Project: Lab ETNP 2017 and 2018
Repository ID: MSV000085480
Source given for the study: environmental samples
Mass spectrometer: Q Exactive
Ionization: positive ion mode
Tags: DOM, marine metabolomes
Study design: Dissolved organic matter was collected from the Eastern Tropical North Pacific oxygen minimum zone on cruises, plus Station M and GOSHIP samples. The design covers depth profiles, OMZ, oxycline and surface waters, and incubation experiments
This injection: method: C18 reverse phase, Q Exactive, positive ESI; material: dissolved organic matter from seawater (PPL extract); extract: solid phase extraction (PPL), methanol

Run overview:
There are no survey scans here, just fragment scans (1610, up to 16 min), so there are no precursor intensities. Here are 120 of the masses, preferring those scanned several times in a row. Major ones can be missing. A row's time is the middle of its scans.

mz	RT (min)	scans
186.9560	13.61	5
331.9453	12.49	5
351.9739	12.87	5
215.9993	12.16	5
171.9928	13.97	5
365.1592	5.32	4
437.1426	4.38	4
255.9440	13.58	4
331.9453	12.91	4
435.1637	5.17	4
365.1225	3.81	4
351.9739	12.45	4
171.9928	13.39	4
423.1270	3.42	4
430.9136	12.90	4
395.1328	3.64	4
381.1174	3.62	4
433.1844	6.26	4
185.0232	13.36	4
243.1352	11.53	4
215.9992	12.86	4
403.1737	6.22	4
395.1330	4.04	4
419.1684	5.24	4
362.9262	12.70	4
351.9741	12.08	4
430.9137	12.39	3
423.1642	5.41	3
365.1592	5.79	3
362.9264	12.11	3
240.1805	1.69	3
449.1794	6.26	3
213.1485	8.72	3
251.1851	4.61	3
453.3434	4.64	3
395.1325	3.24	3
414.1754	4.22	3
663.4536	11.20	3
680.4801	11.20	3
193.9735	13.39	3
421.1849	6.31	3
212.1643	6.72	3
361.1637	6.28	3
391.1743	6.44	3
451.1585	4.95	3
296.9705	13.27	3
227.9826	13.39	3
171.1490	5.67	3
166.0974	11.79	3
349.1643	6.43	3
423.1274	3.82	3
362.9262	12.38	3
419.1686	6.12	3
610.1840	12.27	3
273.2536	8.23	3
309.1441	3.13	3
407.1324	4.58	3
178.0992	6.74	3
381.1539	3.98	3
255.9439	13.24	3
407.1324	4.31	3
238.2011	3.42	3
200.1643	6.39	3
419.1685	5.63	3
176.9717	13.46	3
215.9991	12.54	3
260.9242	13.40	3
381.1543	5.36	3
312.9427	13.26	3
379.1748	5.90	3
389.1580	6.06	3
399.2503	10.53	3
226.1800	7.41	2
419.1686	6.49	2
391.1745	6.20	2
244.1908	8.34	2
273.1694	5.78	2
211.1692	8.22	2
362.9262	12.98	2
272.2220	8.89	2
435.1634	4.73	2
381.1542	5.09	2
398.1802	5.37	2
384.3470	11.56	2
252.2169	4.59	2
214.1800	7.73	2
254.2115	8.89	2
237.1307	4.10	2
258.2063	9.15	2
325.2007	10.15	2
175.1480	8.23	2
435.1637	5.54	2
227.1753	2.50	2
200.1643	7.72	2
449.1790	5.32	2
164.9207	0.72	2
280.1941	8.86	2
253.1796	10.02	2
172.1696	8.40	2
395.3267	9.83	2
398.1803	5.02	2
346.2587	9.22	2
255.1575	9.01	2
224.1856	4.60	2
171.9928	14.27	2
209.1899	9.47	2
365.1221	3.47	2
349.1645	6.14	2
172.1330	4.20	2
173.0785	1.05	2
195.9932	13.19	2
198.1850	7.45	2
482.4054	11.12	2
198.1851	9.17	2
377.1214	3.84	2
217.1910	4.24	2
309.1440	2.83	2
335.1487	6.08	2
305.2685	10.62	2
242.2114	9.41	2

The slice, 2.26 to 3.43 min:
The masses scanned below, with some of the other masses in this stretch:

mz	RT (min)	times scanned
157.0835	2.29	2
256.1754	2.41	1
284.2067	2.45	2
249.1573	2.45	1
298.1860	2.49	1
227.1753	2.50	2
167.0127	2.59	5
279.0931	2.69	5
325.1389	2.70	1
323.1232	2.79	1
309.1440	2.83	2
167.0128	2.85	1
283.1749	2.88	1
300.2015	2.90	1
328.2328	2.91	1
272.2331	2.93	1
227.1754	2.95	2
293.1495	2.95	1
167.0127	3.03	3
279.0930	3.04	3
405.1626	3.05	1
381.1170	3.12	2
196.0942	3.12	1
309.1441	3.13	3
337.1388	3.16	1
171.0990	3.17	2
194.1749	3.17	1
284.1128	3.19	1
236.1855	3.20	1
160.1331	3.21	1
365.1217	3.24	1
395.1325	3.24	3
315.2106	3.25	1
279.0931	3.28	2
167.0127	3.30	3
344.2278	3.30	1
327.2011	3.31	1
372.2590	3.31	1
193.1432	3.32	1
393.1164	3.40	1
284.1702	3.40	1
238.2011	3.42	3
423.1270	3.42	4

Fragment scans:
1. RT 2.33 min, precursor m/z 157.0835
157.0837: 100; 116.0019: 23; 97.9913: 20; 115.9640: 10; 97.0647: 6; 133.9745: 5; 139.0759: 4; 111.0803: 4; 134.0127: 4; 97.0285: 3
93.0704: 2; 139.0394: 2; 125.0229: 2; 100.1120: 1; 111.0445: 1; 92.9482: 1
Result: The ion is C6H14NaO3+. Another ion of the same compound would help confirm this.

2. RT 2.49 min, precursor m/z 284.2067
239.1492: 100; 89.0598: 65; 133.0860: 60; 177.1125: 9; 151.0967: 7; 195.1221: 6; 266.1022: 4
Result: Neutral losses: C2H7N to 239.1492. Tentatively 3,6,9,12,15-Pentaoxaheptadecan-1-ol, CCOCCOCCOCCOCCOCCO (C12H26O6, [M+NH4]+).
Ranked candidates for C12H26O6 [M+NH4]+: 0.54 3,6,9,12,15-Pentaoxaheptadecan-1-ol, CCOCCOCCOCCOCCOCCO; 0.46 something else

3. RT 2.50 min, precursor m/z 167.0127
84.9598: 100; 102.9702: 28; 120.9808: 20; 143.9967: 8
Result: Reads as inorganic or metal-containing ion.

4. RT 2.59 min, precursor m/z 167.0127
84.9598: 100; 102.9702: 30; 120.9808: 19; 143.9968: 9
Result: Reads as inorganic or metal-containing ion.

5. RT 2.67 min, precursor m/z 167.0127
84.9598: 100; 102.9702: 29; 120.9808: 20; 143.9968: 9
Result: Reads as inorganic or metal-containing ion.

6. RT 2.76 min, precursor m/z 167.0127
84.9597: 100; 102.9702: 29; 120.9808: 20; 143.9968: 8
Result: Reads as inorganic or metal-containing ion.

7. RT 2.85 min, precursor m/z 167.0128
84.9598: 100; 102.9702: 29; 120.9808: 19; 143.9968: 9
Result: Reads as inorganic or metal-containing ion.

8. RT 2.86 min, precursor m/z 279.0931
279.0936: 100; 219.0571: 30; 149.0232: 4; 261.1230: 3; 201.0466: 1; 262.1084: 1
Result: Best ion formula, uncertain: C18H16OP+.

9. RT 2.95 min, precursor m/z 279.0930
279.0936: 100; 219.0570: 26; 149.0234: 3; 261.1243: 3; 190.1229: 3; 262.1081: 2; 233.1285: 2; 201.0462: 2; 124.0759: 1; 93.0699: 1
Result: Best ion formula, uncertain: C18H16OP+.

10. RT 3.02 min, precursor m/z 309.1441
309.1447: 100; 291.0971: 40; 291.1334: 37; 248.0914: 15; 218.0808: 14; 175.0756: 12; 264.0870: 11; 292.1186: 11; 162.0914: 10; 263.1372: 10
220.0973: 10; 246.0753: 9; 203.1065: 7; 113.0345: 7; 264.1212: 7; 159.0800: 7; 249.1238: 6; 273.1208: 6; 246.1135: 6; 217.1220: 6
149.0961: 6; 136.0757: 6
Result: Neutral losses: NH3 to 292.1186, H2O to 291.1334, C2H7N to 264.0870, C3H9NO2 to 218.0808. Fragment formulas: 291.1334 C15H19N2O4+, 248.0914 C13H14NO4+. Best ion formula, uncertain: C15H21N2O5+.

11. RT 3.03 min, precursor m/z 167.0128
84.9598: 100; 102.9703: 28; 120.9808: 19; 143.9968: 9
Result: Reads as inorganic or metal-containing ion.

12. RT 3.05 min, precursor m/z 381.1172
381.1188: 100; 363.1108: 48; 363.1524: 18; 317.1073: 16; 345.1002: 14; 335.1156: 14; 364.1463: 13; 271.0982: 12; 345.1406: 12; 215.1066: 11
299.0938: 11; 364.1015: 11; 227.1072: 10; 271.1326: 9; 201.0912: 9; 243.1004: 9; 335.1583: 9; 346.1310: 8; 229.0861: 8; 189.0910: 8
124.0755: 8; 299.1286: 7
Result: Best ion formula, uncertain: C18H21O9+. This scan alone may not settle the call.

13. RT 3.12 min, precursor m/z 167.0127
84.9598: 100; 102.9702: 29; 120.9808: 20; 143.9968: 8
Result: Reads as inorganic or metal-containing ion.

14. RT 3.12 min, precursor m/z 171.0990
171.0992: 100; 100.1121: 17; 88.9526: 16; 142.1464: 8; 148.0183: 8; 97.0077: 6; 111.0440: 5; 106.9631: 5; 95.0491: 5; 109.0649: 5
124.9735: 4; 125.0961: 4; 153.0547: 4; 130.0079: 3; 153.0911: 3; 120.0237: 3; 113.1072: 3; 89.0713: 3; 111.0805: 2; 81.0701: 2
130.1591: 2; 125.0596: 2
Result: By mass alone: 125.0596 C7H9O2+, 113.1072 C6H13N2+, 111.0440 C6H7O2+, 95.0491 C6H7O+.

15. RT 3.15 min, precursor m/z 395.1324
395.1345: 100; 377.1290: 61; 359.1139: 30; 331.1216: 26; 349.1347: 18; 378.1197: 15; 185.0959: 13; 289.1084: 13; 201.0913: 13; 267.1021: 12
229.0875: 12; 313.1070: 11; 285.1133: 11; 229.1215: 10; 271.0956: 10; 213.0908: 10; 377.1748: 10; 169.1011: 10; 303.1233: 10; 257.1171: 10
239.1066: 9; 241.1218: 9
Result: Fragment formulas: 359.1139 C19H19O7+, 267.1021 C17H15O3+, 201.0913 C13H13O2+, 185.0959 C13H13O+. Ion C19H23O9+, likely [M+H]+ of C19H22O9; structure open.

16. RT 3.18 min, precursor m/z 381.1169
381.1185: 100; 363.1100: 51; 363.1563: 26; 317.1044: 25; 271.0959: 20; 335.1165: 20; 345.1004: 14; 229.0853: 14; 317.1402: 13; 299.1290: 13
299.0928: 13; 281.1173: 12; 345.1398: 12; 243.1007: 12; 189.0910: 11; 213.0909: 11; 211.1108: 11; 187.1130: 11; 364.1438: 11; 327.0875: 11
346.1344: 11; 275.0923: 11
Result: Best ion formula, uncertain: C18H21O9+. May be an in-source fragment.

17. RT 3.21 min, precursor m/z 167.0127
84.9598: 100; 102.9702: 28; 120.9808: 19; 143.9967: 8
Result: Reads as inorganic or metal-containing ion.

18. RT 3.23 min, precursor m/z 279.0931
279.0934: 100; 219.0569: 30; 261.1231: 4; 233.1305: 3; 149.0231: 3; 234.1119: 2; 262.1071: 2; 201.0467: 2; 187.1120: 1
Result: Best ion formula, uncertain: C18H16OP+.

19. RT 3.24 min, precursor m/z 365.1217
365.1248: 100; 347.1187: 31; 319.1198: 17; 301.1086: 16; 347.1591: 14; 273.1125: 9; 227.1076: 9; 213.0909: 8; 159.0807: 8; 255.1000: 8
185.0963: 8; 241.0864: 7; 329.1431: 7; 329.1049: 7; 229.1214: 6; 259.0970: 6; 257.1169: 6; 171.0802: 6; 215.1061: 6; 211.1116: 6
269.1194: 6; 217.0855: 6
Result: Assigned product ions: 273.1125 C16H17O4+, 227.1076 C15H15O2+, 213.0909 C14H13O2+, 159.0807 C11H11O+. Best ion formula, uncertain: C18H21O8+.

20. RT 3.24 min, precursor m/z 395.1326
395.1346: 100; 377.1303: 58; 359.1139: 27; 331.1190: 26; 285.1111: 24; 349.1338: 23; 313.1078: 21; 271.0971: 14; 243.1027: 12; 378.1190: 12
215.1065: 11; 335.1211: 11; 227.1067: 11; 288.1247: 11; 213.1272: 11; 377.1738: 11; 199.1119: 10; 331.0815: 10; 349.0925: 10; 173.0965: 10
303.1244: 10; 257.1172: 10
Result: Peaks explained: 359.1139 C19H19O7+, 313.1078 C18H17O5+, 285.1111 C17H17O4+. Ion C19H23O9+, likely [M+H]+ of C19H22O9; structure open.

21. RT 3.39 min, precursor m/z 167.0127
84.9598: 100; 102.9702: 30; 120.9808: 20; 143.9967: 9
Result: Reads as inorganic or metal-containing ion.

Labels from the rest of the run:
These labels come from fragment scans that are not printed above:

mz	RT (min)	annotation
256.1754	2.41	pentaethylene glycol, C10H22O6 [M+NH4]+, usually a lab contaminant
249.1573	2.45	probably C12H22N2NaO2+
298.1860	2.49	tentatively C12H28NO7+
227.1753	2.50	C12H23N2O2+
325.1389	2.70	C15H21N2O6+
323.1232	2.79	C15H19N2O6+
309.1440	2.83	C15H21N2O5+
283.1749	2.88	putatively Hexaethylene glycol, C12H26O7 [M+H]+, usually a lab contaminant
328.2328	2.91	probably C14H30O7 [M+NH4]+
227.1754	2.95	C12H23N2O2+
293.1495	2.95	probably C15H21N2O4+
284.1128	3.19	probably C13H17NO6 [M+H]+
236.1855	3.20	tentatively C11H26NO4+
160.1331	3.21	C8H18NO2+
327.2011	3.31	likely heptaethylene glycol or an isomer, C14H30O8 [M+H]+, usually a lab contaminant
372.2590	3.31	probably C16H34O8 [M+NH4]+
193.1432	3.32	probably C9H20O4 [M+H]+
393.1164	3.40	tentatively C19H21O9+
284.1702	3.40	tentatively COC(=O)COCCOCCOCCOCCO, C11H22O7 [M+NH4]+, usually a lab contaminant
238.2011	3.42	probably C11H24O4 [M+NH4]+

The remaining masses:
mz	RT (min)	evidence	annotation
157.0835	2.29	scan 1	probably C6H14NaO3+
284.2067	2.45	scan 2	tentatively 3,6,9,12,15-Pentaoxaheptadecan-1-ol, C12H26O6 [M+NH4]+, usually a lab contaminant
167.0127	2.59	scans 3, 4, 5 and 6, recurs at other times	probably an inorganic or metal-containing ion (perhaps background, or a peak's tail)
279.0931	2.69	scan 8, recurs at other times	tentatively C18H16OP+ (perhaps background, or a peak's tail)
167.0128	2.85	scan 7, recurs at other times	probably an inorganic or metal-containing ion (perhaps background, or a peak's tail)
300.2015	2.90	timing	probably [M+NH4]+ of the molecule that gives 283.1749 (putatively Hexaethylene glycol), usually a lab contaminant
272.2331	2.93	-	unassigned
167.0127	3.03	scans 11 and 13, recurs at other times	probably an inorganic or metal-containing ion (perhaps background, or a peak's tail)
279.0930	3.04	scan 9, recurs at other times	tentatively C18H16OP+ (perhaps background, or a peak's tail)
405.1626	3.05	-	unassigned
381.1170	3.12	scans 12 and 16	tentatively C18H21O9+
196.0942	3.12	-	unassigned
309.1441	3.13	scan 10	tentatively C15H21N2O5+
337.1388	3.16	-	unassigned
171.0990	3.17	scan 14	unassigned
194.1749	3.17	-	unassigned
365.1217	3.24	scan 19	tentatively C18H21O8+
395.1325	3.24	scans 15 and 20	probably C19H22O9 [M+H]+
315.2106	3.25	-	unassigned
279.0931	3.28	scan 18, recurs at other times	tentatively C18H16OP+ (perhaps background, or a peak's tail)
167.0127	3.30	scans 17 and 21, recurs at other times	probably an inorganic or metal-containing ion (perhaps background, or a peak's tail)
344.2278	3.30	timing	probably [M+NH4]+ of the molecule that gives 327.2011 (likely heptaethylene glycol or an isomer), usually a lab contaminant
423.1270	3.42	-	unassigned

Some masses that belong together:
- At 2.88 min, 2 masses probably come from one molecule, putatively Hexaethylene glycol (C12H26O7), usually a lab contaminant: 283.1749 [M+H]+ and 300.2015 [M+NH4]+.
- At 3.31 min, 2 masses probably come from one molecule, likely heptaethylene glycol or an isomer (C14H30O8), usually a lab contaminant: 327.2011 [M+H]+ and 344.2278 [M+NH4]+.